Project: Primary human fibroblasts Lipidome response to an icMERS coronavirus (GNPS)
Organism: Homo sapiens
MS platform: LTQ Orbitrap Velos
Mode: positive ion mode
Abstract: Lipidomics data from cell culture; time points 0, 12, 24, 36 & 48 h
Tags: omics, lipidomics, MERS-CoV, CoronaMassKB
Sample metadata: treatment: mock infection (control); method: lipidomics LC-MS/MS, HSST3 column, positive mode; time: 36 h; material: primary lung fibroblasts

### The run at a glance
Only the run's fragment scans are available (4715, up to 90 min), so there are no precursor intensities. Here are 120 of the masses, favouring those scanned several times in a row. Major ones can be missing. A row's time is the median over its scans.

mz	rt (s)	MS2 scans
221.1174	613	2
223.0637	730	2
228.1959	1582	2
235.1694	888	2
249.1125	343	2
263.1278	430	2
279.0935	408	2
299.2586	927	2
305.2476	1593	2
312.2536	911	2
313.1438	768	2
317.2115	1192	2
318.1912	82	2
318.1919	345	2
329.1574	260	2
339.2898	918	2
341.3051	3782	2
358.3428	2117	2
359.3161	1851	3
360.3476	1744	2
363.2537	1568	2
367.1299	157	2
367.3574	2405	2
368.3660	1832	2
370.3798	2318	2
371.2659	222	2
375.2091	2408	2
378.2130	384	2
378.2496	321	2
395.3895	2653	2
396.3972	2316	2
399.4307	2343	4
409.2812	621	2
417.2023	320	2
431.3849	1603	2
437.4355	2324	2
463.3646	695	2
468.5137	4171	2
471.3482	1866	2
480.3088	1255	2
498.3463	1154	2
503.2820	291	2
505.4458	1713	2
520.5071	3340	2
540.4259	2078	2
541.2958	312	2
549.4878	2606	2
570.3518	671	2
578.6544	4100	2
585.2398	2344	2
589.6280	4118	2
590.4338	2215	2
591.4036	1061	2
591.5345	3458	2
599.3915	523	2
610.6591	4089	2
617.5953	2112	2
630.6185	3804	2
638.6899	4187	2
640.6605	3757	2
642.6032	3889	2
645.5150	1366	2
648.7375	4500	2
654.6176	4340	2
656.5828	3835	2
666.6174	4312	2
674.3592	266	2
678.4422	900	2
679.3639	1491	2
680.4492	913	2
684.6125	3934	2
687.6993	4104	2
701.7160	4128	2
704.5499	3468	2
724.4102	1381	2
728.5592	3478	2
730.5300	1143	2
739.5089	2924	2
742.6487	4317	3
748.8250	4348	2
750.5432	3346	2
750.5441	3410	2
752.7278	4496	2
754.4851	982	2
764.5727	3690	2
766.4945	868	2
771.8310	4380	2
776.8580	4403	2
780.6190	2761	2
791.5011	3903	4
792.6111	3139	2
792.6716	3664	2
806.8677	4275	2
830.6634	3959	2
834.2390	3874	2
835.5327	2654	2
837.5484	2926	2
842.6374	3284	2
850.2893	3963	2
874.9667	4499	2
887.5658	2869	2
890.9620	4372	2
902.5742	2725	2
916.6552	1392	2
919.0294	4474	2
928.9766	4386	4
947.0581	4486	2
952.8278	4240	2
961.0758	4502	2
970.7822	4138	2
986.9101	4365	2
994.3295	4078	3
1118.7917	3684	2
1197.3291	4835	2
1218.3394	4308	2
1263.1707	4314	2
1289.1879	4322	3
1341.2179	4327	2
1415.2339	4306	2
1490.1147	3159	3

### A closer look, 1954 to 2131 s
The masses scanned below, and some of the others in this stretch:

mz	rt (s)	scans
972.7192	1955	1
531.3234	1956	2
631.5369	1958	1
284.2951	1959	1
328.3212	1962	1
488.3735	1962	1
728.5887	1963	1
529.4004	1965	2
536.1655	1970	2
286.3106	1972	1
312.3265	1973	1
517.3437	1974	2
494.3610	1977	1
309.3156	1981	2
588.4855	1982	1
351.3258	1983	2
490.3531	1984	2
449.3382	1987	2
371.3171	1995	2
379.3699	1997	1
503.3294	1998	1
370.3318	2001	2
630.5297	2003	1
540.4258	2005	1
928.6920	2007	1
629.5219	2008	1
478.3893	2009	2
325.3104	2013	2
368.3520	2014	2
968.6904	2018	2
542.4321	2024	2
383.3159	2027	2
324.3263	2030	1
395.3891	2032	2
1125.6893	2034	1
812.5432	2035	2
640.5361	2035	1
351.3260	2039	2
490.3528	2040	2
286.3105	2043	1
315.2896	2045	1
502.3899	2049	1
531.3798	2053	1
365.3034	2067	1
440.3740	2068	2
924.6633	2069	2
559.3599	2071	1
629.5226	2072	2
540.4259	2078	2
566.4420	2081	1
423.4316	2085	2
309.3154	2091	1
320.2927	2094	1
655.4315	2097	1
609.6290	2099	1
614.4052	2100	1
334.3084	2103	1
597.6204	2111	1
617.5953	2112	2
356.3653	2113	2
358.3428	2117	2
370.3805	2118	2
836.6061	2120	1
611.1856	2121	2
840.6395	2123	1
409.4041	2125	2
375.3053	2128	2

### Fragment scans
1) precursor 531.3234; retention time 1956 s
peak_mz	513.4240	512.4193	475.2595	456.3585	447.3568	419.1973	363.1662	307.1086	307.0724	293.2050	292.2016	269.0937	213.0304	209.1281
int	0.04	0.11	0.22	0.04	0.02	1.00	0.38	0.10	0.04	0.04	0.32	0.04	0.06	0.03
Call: Tentative composition C31H48O5P+. Estimated probability 0.62.
Peak assignments: 213.0304 C9H10O4P+; 307.0724 C15H16O5P+; 307.1086 C16H20O4P+; 419.1973 C23H32O5P+; 475.2595 C27H40O5P+

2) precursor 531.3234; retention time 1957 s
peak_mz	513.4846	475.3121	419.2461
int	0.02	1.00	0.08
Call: Tentative composition C34H39N6+. A better scan would help confirm this.

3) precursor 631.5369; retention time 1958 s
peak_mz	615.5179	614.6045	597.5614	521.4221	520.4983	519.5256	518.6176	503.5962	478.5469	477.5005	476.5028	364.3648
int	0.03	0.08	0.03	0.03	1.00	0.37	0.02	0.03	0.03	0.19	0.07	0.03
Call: Likely inorganic or metal-containing ion. Estimated probability 0.65.

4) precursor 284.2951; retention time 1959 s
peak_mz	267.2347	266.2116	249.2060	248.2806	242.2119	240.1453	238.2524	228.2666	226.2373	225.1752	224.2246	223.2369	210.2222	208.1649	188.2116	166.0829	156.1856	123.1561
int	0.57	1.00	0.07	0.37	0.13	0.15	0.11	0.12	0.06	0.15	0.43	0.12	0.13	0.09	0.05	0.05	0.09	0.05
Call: Tentative composition C18H38NO+.

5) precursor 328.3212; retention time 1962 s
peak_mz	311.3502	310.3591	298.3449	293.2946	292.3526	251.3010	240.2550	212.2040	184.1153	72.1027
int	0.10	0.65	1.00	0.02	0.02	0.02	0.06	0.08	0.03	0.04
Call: Composition C20H42NO2+; not identified further. A better scan would help confirm this.

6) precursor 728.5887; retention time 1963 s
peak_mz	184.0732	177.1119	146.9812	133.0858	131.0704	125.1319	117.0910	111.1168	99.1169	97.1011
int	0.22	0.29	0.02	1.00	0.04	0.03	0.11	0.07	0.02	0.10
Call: C38H82NO11+; most likely C38H78O11 as [M+NH4]+. No structure assigned. Estimated probability 0.95. Likely class: Organooxygen compounds.
Structure candidates for C38H78O11 [M+NH4]+, most likely first: CCCCCCCCCCCCCCCCCCOCCOCCOCCOCCOCCOCCOCCOCCOCCOCCO: 61%; something else: 39%
Peak assignments: 97.1011 C7H13+; 111.1168 C8H15+; 117.0910 C6H13O2+; 131.0704 C6H11O3+

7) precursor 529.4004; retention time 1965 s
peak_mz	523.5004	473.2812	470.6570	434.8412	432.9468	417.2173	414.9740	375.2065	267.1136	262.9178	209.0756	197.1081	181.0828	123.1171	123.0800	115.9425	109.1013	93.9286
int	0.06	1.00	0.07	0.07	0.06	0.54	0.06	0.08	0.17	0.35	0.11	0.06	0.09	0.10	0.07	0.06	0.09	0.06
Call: Tentative composition C32H53N2O4+. A better scan would help confirm this. Much of the strong signal is not assigned to this ion.

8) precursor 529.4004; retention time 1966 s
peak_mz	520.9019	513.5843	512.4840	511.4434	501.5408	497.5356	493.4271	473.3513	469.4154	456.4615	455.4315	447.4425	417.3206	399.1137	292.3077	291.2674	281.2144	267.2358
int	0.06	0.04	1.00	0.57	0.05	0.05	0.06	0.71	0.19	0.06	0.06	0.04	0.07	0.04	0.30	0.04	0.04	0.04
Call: Tentative composition C32H53N2O4+. A better scan would help confirm this.

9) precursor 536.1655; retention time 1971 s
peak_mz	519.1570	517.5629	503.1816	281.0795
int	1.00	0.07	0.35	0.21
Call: Likely siloxane background ion. A better scan would help confirm this. Estimated probability 0.93.

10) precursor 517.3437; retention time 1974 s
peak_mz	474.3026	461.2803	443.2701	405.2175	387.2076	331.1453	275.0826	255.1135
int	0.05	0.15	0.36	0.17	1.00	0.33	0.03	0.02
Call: Losses from the precursor: C4H8 to 461.2803. Ranked ion formulas (unconfirmed): C33H45N2O3+ 0.15.

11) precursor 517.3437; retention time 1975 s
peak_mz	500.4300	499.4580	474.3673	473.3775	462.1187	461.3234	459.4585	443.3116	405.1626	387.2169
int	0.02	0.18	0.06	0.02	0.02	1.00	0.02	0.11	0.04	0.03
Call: Ranked ion formulas (unconfirmed): C26H55NaO4PS+ 0.12.

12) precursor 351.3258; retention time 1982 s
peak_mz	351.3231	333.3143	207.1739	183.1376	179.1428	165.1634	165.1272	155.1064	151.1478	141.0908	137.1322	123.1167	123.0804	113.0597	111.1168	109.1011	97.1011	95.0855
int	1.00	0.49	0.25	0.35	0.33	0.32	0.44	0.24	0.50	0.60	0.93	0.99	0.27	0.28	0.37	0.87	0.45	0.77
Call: Composition C23H43O2+; not identified further. Estimated probability 0.98.
Peak assignments: 95.0855 C7H11+; 97.1011 C7H13+; 109.1011 C8H13+; 111.1168 C8H15+; 113.0597 C6H9O2+; 123.0804 C8H11O+; 123.1167 C9H15+; 137.1322 C10H17+; 141.0908 C8H13O2+; 151.1478 C11H19+; 155.1064 C9H15O2+; 165.1272 C11H17O+; 165.1634 C12H21+; 179.1428 C12H19O+; 183.1376 C11H19O2+; 207.1739 C14H23O+; 333.3143 C23H41O+; 351.3231 C23H43O2+ (precursor)

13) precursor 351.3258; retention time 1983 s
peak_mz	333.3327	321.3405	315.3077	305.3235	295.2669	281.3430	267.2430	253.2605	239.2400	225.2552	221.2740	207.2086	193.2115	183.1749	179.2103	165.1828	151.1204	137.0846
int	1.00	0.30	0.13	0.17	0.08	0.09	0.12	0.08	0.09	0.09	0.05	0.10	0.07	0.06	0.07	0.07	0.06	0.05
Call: Composition C23H43O2+; not identified further. A better scan would help confirm this. Much of the strong signal is not assigned to this ion.

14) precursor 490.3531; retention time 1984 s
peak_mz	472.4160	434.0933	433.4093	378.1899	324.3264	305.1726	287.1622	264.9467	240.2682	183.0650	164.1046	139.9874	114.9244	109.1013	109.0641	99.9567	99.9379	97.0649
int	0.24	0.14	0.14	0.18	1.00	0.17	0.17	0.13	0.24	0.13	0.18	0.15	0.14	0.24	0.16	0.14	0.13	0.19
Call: Tentative composition C29H48NO5+. Estimated probability 0.61.
Structure candidates for C29H44O5 [M+NH4]+, most likely first: CC(=O)OC1CC2C3CCC4=CC(=O)CCC4(C)C3CCC2(C)C1C(C)C(=O)CCC(C)CO: 9%; CC(=O)OCC(C)CCC1(O)OC2CC3C4CCC5=CC(=O)CCC5(C)C4CCC3(C)C2C1C: 6%; CCCCCCC(=O)OCC(=O)C1(O)C(C)CC2C3CCC4=CC(=O)CCC4(C)C3CCC21C: 4%; something else: 81%
Peak assignments: 97.0649 C6H9O+; 109.0641 C7H9O+; 109.1013 C8H13+; 183.0650 C9H11O4+; 240.2682 C16H34N+; 287.1622 C18H23O3+; 324.3264 C21H42NO+

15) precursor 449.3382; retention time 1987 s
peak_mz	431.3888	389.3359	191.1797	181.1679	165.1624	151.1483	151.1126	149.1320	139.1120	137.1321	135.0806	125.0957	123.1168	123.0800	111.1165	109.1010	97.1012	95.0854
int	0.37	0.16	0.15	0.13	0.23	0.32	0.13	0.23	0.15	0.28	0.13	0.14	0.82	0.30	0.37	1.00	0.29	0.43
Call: Low-mass fragments fit 151.1483 C11H19+, 151.1126 C10H15O+, 149.1320 C11H17+, 139.1120 C9H15O+, 137.1321 C10H17+, 123.1168 C9H15+, 111.1165 C8H15+, 109.1010 C8H13+, 97.1012 C7H13+, 95.0854 C7H11+. Ranked ion formulas (unconfirmed): C26H45N2O4+ 0.44.

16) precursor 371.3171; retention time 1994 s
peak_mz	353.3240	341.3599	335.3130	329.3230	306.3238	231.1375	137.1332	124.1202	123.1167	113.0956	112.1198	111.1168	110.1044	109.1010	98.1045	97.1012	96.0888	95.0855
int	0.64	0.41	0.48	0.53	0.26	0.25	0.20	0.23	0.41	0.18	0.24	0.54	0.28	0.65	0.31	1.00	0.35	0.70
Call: Tentative composition C22H43O4+. A better scan would help confirm this.

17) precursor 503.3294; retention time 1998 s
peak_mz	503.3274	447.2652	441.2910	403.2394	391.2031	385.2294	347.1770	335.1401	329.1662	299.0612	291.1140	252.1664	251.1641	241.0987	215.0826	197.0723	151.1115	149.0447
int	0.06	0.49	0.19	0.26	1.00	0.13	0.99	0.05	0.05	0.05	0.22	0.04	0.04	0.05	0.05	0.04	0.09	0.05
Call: C30H48O4P+; most likely C30H47O4P as [M+H]+. No structure assigned. Estimated probability 0.95. Likely class: Benzene and substituted derivatives.
Structure candidates for C30H47O4P [M+H]+, most likely first: bis(2,4-ditert-butylphenyl) 2-hydroxyethyl phosphite, CC(C)(C)c1ccc(OP(OCCO)Oc2ccc(C(C)(C)C)cc2C(C)(C)C)c(C(C)(C)C)c1: 29%; something else: 71%
Peak assignments: 151.1115 C10H15O+; 215.0826 C10H16O3P+; 241.0987 C12H18O3P+; 291.1140 C16H20O3P+; 335.1401 C18H24O4P+; 347.1770 C20H28O3P+; 391.2031 C22H32O4P+; 403.2394 C24H36O3P+; 447.2652 C26H40O4P+; 503.3274 C30H48O4P+ (precursor)

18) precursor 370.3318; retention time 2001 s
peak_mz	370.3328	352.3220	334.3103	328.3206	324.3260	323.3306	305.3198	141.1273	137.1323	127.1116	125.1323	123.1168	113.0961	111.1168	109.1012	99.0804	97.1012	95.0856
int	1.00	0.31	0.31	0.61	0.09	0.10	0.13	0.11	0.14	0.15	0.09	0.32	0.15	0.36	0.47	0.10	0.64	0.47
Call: C22H44NO3+; most likely C22H43NO3 as [M+H]+. No structure assigned. Estimated probability 0.95.
Peak assignments: 95.0856 C7H11+; 97.1012 C7H13+; 99.0804 C6H11O+; 109.1012 C8H13+; 111.1168 C8H15+; 113.0961 C7H13O+; 123.1168 C9H15+; 125.1323 C9H17+; 127.1116 C8H15O+; 137.1323 C10H17+; 141.1273 C9H17O+; 324.3260 C21H42NO+; 328.3206 C20H42NO2+; 334.3103 C22H40NO+; 352.3220 C22H42NO2+; 370.3328 C22H44NO3+ (precursor)

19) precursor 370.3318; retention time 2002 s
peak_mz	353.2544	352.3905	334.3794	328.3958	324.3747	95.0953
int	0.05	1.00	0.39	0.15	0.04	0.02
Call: Tentative composition C22H44NO3+. A better scan would help confirm this. Much of the strong signal is not assigned to this ion.

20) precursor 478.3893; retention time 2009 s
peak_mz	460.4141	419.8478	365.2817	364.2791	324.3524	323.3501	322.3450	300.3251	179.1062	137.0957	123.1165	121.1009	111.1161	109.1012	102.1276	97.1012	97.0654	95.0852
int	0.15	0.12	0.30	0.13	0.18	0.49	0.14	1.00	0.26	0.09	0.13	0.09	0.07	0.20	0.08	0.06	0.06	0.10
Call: Tentative composition C29H52NO4+. Estimated probability 0.63.
Peak assignments: 95.0852 C7H11+; 97.0654 C6H9O+; 97.1012 C7H13+; 102.1276 C6H16N+; 109.1012 C8H13+; 111.1161 C8H15+; 121.1009 C9H13+; 123.1165 C9H15+; 137.0957 C9H13O+; 179.1062 C11H15O2+; 300.3251 C19H42NO+; 322.3450 C22H44N+; 365.2817 C26H37O+

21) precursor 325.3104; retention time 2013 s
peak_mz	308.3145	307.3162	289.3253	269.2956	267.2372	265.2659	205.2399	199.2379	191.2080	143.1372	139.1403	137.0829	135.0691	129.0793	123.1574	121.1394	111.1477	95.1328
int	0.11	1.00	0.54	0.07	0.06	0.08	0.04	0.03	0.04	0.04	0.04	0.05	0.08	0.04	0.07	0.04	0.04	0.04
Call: Composition C21H41O2+; not identified further. A better scan would help confirm this. Much of the strong signal is not assigned to this ion.

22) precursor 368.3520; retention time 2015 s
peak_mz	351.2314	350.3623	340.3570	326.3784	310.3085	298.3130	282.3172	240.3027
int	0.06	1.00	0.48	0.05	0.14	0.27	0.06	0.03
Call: Composition C23H46NO2+; not identified further. A better scan would help confirm this.

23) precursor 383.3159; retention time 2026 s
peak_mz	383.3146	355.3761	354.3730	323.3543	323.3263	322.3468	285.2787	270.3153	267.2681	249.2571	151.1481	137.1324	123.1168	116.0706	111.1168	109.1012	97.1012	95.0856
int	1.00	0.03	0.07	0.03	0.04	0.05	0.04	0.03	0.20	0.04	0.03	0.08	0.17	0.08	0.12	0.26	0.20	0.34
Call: Tentative composition C23H43O4+. Estimated probability 0.56.
Peak assignments: 95.0856 C7H11+; 97.1012 C7H13+; 109.1012 C8H13+; 111.1168 C8H15+; 123.1168 C9H15+; 137.1324 C10H17+; 151.1481 C11H19+; 249.2571 C18H33+; 267.2681 C18H35O+; 285.2787 C18H37O2+; 383.3146 C23H43O4+ (precursor)

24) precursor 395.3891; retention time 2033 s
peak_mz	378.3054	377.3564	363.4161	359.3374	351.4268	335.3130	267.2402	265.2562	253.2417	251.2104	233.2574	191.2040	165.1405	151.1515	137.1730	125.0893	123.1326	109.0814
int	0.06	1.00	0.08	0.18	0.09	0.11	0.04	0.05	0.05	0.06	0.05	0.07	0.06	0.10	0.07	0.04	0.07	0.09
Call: Composition C26H51O2+; not identified further. A better scan would help confirm this. Much of the strong signal is not assigned to this ion.

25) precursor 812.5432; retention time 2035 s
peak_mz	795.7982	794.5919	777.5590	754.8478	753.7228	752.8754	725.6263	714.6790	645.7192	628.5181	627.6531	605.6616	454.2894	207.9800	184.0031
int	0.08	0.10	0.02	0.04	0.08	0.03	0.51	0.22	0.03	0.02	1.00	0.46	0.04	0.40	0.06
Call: Tentative composition C44H79NO10P+. Much of the strong signal is not assigned to this ion.

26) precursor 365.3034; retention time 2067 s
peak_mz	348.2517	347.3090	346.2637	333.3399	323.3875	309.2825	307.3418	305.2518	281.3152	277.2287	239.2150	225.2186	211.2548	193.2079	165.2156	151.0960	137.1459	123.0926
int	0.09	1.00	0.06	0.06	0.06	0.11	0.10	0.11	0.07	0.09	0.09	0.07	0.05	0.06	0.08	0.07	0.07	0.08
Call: Tentative composition C23H41O3+. A better scan would help confirm this.

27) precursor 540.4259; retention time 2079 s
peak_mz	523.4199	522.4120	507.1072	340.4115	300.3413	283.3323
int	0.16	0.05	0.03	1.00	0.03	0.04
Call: Composition C31H58NO6+; not identified further. A better scan would help confirm this. Much of the strong signal is not assigned to this ion.

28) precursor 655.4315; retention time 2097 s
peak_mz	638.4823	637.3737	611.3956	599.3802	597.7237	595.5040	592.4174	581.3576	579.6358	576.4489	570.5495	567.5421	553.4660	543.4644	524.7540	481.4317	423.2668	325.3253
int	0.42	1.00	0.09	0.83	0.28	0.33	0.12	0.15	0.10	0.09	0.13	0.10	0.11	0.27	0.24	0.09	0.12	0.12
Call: Tentative composition C38H59N2O7+. This ion alone may not settle the call.

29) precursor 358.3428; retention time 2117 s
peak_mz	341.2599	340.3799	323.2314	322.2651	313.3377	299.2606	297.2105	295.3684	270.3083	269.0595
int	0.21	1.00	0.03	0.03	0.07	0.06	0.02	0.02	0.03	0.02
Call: Tentative composition C20H44N3O2+. A better scan would help confirm this. Much of the strong signal is not assigned to this ion.

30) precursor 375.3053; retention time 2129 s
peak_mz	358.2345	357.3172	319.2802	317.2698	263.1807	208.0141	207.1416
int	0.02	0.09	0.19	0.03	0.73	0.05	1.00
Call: Tentative composition C28H39+. A better scan would help confirm this. Much of the strong signal is not assigned to this ion.

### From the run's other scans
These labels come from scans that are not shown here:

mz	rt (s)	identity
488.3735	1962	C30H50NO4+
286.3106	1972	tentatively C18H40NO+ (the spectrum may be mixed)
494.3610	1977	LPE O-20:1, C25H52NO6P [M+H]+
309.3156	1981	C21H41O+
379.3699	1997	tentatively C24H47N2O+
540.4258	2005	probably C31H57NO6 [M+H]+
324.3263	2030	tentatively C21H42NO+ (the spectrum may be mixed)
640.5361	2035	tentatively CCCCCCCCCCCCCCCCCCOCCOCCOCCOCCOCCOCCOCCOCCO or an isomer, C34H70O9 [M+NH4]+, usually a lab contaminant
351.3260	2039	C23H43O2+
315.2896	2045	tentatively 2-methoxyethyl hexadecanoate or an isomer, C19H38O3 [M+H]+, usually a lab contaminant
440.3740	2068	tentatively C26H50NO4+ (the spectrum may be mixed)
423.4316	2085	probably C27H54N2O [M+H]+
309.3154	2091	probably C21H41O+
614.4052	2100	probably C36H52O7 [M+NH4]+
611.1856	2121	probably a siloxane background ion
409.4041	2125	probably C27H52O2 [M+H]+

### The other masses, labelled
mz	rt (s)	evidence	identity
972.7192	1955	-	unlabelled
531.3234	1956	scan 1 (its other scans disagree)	tentatively C31H48O5P+
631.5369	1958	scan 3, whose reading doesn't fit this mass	unlabelled
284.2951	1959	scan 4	tentatively C18H38NO+
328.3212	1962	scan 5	probably C20H42NO2+
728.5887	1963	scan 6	probably C38H78O11 [M+NH4]+
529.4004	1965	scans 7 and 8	tentatively C32H53N2O4+ (the spectrum may be mixed)
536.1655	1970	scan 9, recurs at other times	probably a siloxane background ion (perhaps background, or a peak's tail)
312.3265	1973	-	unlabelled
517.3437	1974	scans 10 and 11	unlabelled
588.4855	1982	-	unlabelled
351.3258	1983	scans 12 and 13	C23H43O2+
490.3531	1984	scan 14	tentatively C29H48NO5+
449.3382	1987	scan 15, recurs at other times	unlabelled (perhaps background, or a peak's tail)
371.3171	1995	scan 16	tentatively C22H43O4+
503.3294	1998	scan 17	probably C30H47O4P [M+H]+
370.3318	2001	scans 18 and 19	probably C22H43NO3 [M+H]+
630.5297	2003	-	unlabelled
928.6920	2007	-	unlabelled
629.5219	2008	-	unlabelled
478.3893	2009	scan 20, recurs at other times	tentatively C29H52NO4+ (perhaps background, or a peak's tail)
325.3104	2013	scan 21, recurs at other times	probably C21H41O2+ (the spectrum may be mixed) (perhaps background, or a peak's tail)
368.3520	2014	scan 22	probably C23H46NO2+
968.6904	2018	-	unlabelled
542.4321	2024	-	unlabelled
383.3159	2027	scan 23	tentatively C23H43O4+
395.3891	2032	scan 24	probably C26H51O2+ (the spectrum may be mixed)
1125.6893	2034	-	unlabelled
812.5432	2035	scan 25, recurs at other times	tentatively C44H79NO10P+ (the spectrum may be mixed) (perhaps background, or a peak's tail)
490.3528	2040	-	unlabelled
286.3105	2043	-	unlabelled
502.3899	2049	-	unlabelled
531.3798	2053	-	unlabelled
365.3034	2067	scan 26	tentatively C23H41O3+
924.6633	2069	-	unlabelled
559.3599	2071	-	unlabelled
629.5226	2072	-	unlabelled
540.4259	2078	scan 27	probably C31H58NO6+ (the spectrum may be mixed)
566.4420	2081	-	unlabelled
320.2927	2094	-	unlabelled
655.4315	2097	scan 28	tentatively C38H59N2O7+
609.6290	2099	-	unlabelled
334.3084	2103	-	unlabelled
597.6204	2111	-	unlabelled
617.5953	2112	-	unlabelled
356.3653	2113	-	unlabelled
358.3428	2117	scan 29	tentatively C20H44N3O2+ (the spectrum may be mixed)
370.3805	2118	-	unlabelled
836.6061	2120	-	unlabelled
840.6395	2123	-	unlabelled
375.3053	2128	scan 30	tentatively C28H39+ (the spectrum may be mixed)